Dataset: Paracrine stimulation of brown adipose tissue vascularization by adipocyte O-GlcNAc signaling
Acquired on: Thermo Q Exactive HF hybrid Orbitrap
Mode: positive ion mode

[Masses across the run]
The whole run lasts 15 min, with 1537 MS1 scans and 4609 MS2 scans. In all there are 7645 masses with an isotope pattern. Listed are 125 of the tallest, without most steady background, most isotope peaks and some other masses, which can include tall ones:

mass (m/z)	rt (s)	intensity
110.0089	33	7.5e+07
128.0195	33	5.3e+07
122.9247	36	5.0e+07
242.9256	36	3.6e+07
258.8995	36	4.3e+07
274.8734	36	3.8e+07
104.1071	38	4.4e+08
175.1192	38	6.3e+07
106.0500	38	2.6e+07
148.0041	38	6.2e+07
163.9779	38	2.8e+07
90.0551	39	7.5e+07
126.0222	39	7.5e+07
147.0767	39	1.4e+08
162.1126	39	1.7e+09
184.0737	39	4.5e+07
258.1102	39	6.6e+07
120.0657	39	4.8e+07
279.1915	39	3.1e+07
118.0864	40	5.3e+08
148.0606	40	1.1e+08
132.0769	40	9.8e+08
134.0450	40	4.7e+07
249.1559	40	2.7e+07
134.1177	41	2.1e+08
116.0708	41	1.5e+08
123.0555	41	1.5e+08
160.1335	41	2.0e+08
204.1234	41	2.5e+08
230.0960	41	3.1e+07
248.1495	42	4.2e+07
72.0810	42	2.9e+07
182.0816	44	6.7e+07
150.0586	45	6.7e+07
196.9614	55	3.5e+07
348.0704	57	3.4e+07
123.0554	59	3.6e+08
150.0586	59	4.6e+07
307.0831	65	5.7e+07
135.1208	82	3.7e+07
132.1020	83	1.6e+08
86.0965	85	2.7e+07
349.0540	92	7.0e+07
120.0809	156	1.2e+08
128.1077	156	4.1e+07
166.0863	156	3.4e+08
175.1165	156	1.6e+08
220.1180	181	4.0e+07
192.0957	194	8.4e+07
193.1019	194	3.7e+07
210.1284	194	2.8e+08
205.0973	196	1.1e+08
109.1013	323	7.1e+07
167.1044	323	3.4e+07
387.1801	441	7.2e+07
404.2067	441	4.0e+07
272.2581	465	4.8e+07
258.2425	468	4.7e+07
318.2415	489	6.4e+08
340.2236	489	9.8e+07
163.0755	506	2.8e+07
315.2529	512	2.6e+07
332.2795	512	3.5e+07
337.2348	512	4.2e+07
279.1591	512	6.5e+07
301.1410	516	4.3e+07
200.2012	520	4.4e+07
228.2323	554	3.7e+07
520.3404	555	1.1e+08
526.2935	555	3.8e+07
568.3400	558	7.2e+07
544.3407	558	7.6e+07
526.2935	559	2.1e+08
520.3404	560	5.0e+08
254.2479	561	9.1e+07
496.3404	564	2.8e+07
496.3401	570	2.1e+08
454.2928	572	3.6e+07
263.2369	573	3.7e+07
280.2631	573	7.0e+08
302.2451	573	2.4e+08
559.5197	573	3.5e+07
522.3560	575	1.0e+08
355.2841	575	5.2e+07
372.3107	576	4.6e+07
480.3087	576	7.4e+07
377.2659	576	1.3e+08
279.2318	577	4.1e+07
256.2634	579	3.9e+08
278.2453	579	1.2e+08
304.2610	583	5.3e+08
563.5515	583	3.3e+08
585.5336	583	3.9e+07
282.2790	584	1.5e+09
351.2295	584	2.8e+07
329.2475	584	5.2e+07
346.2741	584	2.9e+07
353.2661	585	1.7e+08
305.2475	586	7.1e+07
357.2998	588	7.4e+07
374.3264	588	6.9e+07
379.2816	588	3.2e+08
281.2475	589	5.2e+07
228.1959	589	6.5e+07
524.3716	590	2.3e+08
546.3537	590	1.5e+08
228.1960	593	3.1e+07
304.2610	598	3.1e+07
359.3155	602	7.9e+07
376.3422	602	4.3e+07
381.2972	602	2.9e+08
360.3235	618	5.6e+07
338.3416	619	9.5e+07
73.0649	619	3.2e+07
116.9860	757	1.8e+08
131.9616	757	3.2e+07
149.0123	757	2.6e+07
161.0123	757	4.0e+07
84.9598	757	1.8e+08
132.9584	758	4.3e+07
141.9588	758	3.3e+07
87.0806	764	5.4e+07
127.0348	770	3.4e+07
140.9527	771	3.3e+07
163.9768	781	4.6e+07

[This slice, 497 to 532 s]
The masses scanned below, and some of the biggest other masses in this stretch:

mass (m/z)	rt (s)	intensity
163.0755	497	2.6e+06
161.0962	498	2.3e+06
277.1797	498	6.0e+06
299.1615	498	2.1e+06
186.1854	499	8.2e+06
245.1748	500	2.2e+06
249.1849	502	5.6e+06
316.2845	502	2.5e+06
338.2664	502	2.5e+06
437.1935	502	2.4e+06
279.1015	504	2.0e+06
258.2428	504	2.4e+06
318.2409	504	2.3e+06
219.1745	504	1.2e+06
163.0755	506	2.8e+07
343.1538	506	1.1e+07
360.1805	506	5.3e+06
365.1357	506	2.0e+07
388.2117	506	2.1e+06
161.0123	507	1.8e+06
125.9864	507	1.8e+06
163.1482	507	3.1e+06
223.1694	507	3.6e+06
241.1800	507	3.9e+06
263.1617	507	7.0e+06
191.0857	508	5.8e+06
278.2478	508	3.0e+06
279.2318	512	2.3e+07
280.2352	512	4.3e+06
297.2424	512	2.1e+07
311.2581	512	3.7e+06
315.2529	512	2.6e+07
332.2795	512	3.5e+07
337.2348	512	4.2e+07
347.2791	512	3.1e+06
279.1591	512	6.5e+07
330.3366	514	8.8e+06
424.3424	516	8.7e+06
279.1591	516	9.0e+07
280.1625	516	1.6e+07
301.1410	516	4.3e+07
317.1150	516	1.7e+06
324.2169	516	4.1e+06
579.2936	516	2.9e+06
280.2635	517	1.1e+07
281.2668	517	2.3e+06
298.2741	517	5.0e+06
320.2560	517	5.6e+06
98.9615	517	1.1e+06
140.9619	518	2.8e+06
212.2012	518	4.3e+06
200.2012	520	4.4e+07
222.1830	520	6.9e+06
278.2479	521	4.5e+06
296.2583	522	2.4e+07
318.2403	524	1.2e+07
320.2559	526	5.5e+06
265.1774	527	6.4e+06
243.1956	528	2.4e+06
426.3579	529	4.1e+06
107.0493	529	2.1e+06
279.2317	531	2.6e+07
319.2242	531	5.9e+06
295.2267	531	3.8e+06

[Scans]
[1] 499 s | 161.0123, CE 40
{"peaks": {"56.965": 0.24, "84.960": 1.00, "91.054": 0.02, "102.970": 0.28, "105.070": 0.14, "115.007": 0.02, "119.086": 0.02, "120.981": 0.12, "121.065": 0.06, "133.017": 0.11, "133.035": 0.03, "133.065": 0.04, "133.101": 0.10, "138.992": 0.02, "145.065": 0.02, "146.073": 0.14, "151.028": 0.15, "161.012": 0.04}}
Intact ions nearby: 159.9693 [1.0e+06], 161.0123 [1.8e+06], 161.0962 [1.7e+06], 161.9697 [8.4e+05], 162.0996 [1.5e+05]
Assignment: Probably not a sample metabolite as such: calcium adduct ion, CaC4H9O4+. Estimated probability 0.79. The spectrum may be mixed.

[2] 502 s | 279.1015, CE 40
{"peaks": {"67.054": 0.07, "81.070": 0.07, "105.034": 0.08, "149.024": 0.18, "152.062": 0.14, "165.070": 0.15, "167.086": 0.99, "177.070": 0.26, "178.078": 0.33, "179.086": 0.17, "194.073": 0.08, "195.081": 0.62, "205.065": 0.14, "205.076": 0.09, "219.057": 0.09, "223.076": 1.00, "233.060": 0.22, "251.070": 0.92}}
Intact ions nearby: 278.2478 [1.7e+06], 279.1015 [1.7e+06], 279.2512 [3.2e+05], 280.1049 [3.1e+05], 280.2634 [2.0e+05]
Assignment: Likely formula C18H14O3 ([M+H]+, ion C18H15O3+). Estimated probability 0.93.
Candidates for C18H14O3 [M+H]+, with the chance of each: 2-ethoxy-3-phenylnaphthalene-1,4-dione, CCOC1=C(c2ccccc2)C(=O)c2ccccc2C1=O, p=34%; 2-ethoxy-6-phenylnaphthalene-1,4-dione, CCOC1=CC(=O)c2cc(-c3ccccc3)ccc2C1=O, p=12%; 2-(4-ethoxyphenyl)naphthalene-1,4-dione, CCOc1ccc(C2=CC(=O)c3ccccc3C2=O)cc1, p=5%; 2-ethoxy-5-phenylnaphthalene-1,4-dione, CCOC1=CC(=O)c2c(cccc2-c2ccccc2)C1=O, p=3%; other, p=46%
Annotated peaks: m/z 251.070 C16H11O3+; m/z 233.060 C16H9O2+; m/z 223.076 C15H11O2+; m/z 205.065 C15H9O+; m/z 195.081 C14H11O+; m/z 179.086 C14H11+; m/z 178.078 C14H10+•; m/z 177.070 C14H9+; m/z 167.086 C13H11+; m/z 165.070 C13H9+; m/z 152.062 C12H8+•; m/z 149.024 C8H5O3+; m/z 105.034 C7H5O+; m/z 81.070 C6H9+; m/z 67.054 C5H7+

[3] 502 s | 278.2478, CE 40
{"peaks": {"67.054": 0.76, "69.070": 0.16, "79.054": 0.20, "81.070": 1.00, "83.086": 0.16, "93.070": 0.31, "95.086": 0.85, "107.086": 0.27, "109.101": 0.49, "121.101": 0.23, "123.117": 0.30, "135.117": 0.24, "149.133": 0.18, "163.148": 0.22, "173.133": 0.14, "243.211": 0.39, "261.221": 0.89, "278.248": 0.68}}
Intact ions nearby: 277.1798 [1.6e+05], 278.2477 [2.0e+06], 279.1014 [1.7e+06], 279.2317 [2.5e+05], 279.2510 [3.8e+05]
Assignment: Ion formula C18H32NO+; adduct and structure open. Estimated probability 0.98. Likely class: Fatty Acyls.
Annotated peaks: m/z 278.248 C18H32NO+ precursor; m/z 261.221 C18H29O+; m/z 243.211 C18H27+; m/z 163.148 C12H19+; m/z 149.133 C11H17+; m/z 135.117 C10H15+; m/z 123.117 C9H15+; m/z 121.101 C9H13+; m/z 109.101 C8H13+; m/z 107.086 C8H11+; m/z 95.086 C7H11+; m/z 93.070 C7H9+; m/z 83.086 C6H11+; m/z 81.070 C6H9+; m/z 79.054 C6H7+; m/z 69.070 C5H9+; m/z 67.054 C5H7+

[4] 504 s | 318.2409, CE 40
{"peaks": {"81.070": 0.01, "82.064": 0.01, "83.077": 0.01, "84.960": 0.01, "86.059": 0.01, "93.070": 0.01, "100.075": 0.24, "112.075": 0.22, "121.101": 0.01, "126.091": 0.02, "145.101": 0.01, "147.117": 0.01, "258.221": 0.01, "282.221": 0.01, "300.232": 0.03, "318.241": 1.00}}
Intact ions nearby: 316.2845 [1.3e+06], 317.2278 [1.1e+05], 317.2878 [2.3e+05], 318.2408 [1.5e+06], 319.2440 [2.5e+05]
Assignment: Ion formula C18H33NNaO2+; adduct and structure open. This ion alone may not settle the call. Estimated probability 0.92.
Annotated peaks: m/z 318.241 C18H33NNaO2+ precursor; m/z 300.232 C18H31NNaO+; m/z 112.075 C6H10NO+; m/z 100.075 C5H10NO+

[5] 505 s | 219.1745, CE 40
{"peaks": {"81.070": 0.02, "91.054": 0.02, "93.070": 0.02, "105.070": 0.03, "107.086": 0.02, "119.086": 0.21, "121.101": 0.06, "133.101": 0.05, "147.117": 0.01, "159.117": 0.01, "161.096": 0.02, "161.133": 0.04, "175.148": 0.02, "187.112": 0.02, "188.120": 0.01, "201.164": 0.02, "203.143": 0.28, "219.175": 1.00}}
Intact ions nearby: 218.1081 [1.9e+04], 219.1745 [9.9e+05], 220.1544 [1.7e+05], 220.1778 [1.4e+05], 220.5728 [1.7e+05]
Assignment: Ion formula C15H23O+; adduct and structure open. Estimated probability 1.00. Likely class: Benzene and substituted derivatives.
Annotated peaks: m/z 219.175 C15H23O+ precursor; m/z 203.143 C14H19O+; m/z 201.164 C15H21+; m/z 175.148 C13H19+; m/z 161.133 C12H17+; m/z 161.096 C11H13O+; m/z 159.117 C12H15+; m/z 147.117 C11H15+; m/z 133.101 C10H13+; m/z 121.101 C9H13+; m/z 119.086 C9H11+; m/z 107.086 C8H11+; m/z 105.070 C8H9+; m/z 93.070 C7H9+; m/z 91.054 C7H7+; m/z 81.070 C6H9+

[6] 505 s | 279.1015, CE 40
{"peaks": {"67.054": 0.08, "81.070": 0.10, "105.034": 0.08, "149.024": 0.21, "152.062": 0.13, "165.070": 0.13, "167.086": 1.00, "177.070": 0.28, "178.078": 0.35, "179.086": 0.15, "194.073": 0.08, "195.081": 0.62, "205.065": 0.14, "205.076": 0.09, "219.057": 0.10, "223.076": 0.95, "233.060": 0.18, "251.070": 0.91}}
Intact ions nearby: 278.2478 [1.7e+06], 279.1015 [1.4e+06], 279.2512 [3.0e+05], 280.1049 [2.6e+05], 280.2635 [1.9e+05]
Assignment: Likely formula C18H14O3 ([M+H]+, ion C18H15O3+). Estimated probability 0.92.
Candidates for C18H14O3 [M+H]+, with the chance of each: 2-ethoxy-3-phenylnaphthalene-1,4-dione, CCOC1=C(c2ccccc2)C(=O)c2ccccc2C1=O, p=34%; 2-ethoxy-6-phenylnaphthalene-1,4-dione, CCOC1=CC(=O)c2cc(-c3ccccc3)ccc2C1=O, p=12%; 2-(4-ethoxyphenyl)naphthalene-1,4-dione, CCOc1ccc(C2=CC(=O)c3ccccc3C2=O)cc1, p=5%; 2-ethoxy-5-phenylnaphthalene-1,4-dione, CCOC1=CC(=O)c2c(cccc2-c2ccccc2)C1=O, p=3%; other, p=46%
Annotated peaks: m/z 251.070 C16H11O3+; m/z 233.060 C16H9O2+; m/z 223.076 C15H11O2+; m/z 205.065 C15H9O+; m/z 195.081 C14H11O+; m/z 179.086 C14H11+; m/z 178.078 C14H10+•; m/z 177.070 C14H9+; m/z 167.086 C13H11+; m/z 165.070 C13H9+; m/z 152.062 C12H8+•; m/z 149.024 C8H5O3+; m/z 105.034 C7H5O+; m/z 81.070 C6H9+; m/z 67.054 C5H7+

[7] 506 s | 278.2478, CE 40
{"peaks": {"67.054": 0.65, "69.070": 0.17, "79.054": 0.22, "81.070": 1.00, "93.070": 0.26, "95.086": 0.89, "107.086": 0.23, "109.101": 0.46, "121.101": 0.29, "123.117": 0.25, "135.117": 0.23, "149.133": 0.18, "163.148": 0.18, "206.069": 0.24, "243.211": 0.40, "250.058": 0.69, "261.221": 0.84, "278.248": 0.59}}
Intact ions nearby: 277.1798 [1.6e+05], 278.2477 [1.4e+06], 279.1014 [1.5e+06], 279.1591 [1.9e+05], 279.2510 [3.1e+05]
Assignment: Ion formula C18H32NO+; adduct and structure open. Estimated probability 0.98.
Annotated peaks: m/z 278.248 C18H32NO+ precursor; m/z 261.221 C18H29O+; m/z 243.211 C18H27+; m/z 163.148 C12H19+; m/z 149.133 C11H17+; m/z 135.117 C10H15+; m/z 123.117 C9H15+; m/z 121.101 C9H13+; m/z 109.101 C8H13+; m/z 107.086 C8H11+; m/z 95.086 C7H11+; m/z 93.070 C7H9+; m/z 81.070 C6H9+; m/z 79.054 C6H7+; m/z 69.070 C5H9+; m/z 67.054 C5H7+

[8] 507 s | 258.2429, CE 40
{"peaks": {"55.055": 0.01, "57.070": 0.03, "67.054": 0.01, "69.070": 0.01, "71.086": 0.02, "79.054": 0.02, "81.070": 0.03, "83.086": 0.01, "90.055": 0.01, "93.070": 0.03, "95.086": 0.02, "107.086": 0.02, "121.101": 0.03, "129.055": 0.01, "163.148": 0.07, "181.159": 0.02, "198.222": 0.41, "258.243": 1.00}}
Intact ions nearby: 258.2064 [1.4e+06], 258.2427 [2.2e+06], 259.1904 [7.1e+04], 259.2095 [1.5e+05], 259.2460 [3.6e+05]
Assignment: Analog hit: Imagabalin | CCCC(C)CC(N)CC(=O)O | [M+H]+ | delta +84.0939 | +C6H12. So [M+H]+ of C15H31NO2. The formula is firmer than the structure.
Annotated peaks: m/z 258.243 C15H32NO2+ precursor; m/z 198.222 C13H28N+; m/z 181.159 C12H21O+; m/z 163.148 C12H19+; m/z 121.101 C9H13+; m/z 95.086 C7H11+; m/z 93.070 C7H9+; m/z 81.070 C6H9+; m/z 79.054 C6H7+; m/z 71.086 C5H11+; m/z 69.070 C5H9+; m/z 67.054 C5H7+; m/z 57.070 C4H9+; m/z 55.055 C4H7+

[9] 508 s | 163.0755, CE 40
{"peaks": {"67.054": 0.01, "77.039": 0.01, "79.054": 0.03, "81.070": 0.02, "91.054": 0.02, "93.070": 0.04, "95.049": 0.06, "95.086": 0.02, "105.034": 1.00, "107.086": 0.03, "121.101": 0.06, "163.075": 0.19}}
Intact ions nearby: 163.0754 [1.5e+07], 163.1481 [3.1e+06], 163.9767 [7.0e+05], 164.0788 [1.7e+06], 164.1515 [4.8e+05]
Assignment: Ion formula C10H11O2+; adduct and structure open. Estimated probability 1.00.
Annotated peaks: m/z 163.075 C10H11O2+ precursor; m/z 105.034 C7H5O+; m/z 95.049 C6H7O+

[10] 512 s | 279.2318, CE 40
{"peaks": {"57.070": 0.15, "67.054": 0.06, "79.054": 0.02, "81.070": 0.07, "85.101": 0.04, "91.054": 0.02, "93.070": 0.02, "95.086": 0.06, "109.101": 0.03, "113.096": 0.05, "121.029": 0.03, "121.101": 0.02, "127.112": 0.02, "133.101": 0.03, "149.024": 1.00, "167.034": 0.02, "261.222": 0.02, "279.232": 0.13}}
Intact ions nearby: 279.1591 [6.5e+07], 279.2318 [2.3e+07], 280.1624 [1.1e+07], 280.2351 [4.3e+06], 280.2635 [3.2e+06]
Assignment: Ion formula C18H31O2+; adduct and structure open. Much of the strong signal is not assigned to this ion. The spectrum may be mixed.

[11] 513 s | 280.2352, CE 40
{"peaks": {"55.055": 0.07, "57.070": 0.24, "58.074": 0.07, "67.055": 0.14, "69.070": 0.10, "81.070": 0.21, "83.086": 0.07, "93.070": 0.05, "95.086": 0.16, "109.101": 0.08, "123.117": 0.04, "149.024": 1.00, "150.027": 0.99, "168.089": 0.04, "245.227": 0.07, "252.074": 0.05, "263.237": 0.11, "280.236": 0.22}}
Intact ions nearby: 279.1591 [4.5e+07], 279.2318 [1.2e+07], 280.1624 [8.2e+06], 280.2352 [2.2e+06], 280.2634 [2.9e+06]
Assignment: Ion formula C18H31O2+; adduct and structure open. What was isolated is the M+1 isotope of that ion. The spectrum may be mixed.

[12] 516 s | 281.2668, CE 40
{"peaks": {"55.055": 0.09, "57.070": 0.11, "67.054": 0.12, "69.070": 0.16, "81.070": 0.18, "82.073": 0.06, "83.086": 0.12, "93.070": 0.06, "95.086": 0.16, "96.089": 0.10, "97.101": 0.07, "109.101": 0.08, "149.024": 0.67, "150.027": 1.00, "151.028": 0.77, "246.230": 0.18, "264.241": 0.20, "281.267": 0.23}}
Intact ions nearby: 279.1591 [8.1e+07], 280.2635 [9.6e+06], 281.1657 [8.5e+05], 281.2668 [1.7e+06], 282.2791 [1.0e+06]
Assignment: Ion formula C18H34NO+; adduct and structure open. What was isolated is the M+1 isotope of that ion. The spectrum may be mixed.

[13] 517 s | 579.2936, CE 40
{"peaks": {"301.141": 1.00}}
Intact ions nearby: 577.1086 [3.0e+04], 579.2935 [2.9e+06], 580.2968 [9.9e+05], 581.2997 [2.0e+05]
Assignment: Best ion formula, uncertain: C32H44NaO8+. This scan alone may not settle the call. Estimated probability 0.88.
Annotated peaks: m/z 301.141 C16H22NaO4+

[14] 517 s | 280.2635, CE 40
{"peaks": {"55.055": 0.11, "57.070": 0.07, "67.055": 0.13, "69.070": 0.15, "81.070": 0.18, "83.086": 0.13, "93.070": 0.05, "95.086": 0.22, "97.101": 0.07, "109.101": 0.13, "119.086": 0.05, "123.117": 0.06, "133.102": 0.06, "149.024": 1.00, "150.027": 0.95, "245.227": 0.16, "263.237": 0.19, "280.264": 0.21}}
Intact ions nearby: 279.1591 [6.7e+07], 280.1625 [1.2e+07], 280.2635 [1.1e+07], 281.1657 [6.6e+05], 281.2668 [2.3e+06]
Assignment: Best ion formula, uncertain: C18H34NO+. Much of the strong signal is not assigned to this ion. The spectrum may be mixed.

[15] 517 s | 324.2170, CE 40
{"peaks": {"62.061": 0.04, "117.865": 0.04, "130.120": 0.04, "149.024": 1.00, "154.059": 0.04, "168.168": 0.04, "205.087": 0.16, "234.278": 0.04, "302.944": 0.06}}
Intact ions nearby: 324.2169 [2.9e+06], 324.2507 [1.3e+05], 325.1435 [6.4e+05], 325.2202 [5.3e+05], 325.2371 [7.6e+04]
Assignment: Likely formula C18H26O4 ([M+NH4]+, ion C18H30NO4+). Estimated probability 0.90. Likely class: Benzene and substituted derivatives. This scan alone may not settle the call.
Annotated peaks: m/z 149.024 C8H5O3+

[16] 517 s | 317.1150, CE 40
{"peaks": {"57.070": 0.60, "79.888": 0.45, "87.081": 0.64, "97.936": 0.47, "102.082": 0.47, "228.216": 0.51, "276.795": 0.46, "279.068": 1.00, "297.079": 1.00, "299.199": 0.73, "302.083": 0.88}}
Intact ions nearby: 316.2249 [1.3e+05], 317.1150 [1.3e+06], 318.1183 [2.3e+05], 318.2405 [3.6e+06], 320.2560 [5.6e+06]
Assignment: Ion formula C16H22KO4+; adduct and structure open. This ion alone may not settle the call.

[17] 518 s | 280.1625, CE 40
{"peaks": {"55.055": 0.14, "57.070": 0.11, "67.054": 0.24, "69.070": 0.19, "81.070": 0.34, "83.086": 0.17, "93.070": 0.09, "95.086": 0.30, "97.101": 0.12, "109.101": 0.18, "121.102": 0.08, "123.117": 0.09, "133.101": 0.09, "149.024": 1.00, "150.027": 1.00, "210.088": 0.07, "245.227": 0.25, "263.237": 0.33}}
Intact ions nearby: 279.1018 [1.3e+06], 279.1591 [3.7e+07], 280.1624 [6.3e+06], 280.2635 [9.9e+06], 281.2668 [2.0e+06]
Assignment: Ion formula C16H23O4+; adduct and structure open. Estimated probability 0.98. Likely class: Benzene and substituted derivatives. What was isolated is the M+1 isotope of that ion. The spectrum may be mixed.

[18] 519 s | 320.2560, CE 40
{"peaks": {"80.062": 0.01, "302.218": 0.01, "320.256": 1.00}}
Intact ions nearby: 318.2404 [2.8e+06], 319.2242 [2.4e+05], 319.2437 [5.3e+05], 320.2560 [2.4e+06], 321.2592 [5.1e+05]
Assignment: Ion formula C18H35NNaO2+; adduct and structure open. This ion alone may not settle the call. Estimated probability 0.98.

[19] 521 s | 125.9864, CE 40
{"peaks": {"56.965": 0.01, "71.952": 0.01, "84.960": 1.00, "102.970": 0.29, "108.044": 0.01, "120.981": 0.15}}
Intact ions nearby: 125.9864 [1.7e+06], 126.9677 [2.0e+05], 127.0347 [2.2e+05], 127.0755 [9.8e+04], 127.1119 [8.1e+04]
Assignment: Probably not a sample metabolite as such: calcium adduct ion, CaC3H4NO2+. Estimated probability 0.65.

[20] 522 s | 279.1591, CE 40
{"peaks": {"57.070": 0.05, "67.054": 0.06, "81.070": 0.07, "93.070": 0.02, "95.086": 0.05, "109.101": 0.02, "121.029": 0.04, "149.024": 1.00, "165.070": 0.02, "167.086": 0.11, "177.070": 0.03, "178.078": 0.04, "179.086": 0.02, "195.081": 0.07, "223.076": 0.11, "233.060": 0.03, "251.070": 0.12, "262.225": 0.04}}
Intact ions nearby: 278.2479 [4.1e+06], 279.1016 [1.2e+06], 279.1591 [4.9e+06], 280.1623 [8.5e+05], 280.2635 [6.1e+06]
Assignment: Elutes with scan 16, and the two masses fit one molecule, C16H22O4, as [M+K]+ there and [M+H]+ here. The ion is then C16H23O4+.
Annotated peaks: m/z 195.081 C14H11O+; m/z 167.086 C13H11+; m/z 149.024 C8H5O3+; m/z 95.086 C7H11+; m/z 81.070 C6H9+; m/z 67.054 C5H7+; m/z 57.070 C4H9+

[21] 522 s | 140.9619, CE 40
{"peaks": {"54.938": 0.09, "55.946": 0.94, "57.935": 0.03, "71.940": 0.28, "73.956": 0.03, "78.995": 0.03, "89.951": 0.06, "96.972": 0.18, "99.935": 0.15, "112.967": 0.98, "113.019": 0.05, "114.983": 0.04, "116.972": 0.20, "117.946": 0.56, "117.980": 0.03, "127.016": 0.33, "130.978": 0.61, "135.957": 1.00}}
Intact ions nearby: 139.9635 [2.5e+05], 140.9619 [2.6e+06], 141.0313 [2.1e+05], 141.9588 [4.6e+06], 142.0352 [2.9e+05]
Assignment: Reads as inorganic or metal-containing ion. Estimated probability 0.80.

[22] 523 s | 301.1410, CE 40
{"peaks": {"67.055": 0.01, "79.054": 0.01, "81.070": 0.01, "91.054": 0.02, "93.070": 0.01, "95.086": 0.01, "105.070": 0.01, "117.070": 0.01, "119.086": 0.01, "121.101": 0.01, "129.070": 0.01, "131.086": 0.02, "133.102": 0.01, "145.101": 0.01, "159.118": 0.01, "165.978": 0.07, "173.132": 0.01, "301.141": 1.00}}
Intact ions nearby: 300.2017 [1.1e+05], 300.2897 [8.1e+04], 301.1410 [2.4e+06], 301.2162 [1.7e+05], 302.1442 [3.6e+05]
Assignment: Appears at about the same time as scan 20, and the two masses fit one molecule, C16H22O4, as [M+H]+ there and [M+Na]+ here. So this ion is probably C16H22NaO4+.
Annotated peaks: m/z 301.141 C16H22NaO4+ precursor; m/z 173.132 C13H17+; m/z 159.118 C12H15+; m/z 145.101 C11H13+; m/z 133.102 C10H13+; m/z 131.086 C10H11+; m/z 129.070 C10H9+; m/z 121.101 C9H13+; m/z 119.086 C9H11+; m/z 117.070 C9H9+; m/z 105.070 C8H9+; m/z 95.086 C7H11+; m/z 93.070 C7H9+; m/z 91.054 C7H7+; m/z 81.070 C6H9+; m/z 79.054 C6H7+; m/z 67.055 C5H7+

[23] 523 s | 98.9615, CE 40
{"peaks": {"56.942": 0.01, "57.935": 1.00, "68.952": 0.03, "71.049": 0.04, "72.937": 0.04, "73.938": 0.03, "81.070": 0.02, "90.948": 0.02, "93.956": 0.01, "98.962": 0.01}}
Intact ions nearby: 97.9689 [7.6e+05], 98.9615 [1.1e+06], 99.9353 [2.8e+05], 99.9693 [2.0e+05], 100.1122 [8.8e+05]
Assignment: Reads as inorganic or metal-containing ion. Estimated probability 0.80.

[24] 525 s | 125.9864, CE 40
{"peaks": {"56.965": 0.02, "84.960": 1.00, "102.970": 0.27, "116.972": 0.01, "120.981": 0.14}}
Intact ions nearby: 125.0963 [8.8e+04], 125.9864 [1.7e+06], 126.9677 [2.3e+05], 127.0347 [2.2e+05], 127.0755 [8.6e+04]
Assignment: Probably not a sample metabolite as such: calcium adduct ion, CaC3H4NO2+. Estimated probability 0.65.

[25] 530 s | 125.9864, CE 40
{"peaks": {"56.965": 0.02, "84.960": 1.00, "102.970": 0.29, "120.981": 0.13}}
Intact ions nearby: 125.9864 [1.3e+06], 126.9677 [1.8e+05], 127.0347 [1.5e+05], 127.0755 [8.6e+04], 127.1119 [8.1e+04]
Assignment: Probably not a sample metabolite as such: calcium adduct ion, CaC3H4NO2+. Estimated probability 0.65.

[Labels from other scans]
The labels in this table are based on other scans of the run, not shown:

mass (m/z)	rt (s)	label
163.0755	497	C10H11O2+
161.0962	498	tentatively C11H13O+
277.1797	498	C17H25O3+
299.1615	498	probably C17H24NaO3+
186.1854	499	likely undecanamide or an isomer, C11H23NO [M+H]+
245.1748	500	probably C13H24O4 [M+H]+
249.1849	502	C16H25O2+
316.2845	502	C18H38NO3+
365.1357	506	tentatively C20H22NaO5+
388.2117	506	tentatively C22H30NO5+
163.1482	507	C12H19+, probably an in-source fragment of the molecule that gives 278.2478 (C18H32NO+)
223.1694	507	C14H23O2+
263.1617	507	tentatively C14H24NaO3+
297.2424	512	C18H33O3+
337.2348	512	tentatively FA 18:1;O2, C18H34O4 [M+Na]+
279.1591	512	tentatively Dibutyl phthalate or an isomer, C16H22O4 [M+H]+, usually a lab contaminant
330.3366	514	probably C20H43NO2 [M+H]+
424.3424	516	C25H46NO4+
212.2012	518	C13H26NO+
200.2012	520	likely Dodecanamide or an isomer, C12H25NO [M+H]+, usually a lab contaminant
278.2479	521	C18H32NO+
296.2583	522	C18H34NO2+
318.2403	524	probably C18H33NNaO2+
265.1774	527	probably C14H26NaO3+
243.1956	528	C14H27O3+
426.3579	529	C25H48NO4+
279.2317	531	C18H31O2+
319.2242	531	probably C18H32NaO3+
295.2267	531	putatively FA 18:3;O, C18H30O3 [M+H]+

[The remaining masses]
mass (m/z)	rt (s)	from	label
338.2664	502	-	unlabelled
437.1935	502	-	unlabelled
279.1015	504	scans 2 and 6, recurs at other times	probably C18H14O3 [M+H]+ (perhaps background, or a peak's tail)
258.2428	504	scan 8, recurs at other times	probably C15H31NO2 [M+H]+ (perhaps background, or a peak's tail)
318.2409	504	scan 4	probably C18H33NNaO2+
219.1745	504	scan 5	C15H23O+
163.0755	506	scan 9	C10H11O2+
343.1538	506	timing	probably [M+H]+ of the molecule that gives 365.1357 (tentatively C20H22O5)
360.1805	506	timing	probably [M+NH4]+ of the molecule that gives 365.1357 (tentatively C20H22O5)
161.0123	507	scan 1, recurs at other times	probably a calcium adduct ion (perhaps background, or a peak's tail)
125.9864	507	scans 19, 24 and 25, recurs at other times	probably a calcium adduct ion (perhaps background, or a peak's tail)
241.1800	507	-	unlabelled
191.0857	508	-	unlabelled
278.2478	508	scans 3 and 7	C18H32NO+
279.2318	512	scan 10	probably C18H31O2+ (the spectrum may be mixed)
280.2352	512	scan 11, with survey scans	probably an isotope peak of 279.2318
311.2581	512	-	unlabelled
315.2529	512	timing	probably [M+H]+ of the molecule that gives 337.2348 (tentatively FA 18:1;O2)
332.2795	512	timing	probably [M+NH4]+ of the molecule that gives 337.2348 (tentatively FA 18:1;O2)
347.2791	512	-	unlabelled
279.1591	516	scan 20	probably C16H22O4 [M+H]+
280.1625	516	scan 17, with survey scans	probably an isotope peak of 279.1591
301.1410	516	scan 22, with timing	probably [M+Na]+ of the molecule that gives 279.1591 (C16H22O4)
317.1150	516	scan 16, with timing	probably [M+K]+ of the molecule that gives 279.1591 (C16H22O4)
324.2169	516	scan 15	probably C18H26O4 [M+NH4]+
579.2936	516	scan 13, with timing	probably [2M+Na]+ of the molecule that gives 279.1591 (C16H22O4)
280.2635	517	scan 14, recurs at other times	tentatively C18H34NO+ (the spectrum may be mixed) (perhaps background, or a peak's tail)
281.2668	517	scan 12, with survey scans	probably an isotope peak of 280.2635
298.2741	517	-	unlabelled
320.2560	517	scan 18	probably C18H35NNaO2+
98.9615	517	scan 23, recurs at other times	probably an inorganic or metal-containing ion (perhaps background, or a peak's tail)
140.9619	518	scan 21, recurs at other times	probably an inorganic or metal-containing ion (perhaps background, or a peak's tail)
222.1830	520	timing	probably [M+Na]+ of the molecule that gives 200.2012 (likely Dodecanamide or an isomer), usually a lab contaminant
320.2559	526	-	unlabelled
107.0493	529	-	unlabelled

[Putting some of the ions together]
- At 506 s, 3 masses probably come from one molecule, C20H22O5: 365.1357 [M+Na]+, 343.1538 [M+H]+ and 360.1805 [M+NH4]+.
- At 512 s, 3 masses probably come from one molecule, tentatively FA 18:1;O2 (C18H34O4): 337.2348 [M+Na]+, 315.2529 [M+H]+ and 332.2795 [M+NH4]+.
- At 516 s, 4 masses probably come from one molecule, C16H22O4: 279.1591 [M+H]+, 301.1410 [M+Na]+, 317.1150 [M+K]+ and 579.2936 [2M+Na]+.
- At 520 s, 2 masses probably come from one molecule, likely Dodecanamide or an isomer (C12H25NO), usually a lab contaminant: 200.2012 [M+H]+ and 222.1830 [M+Na]+.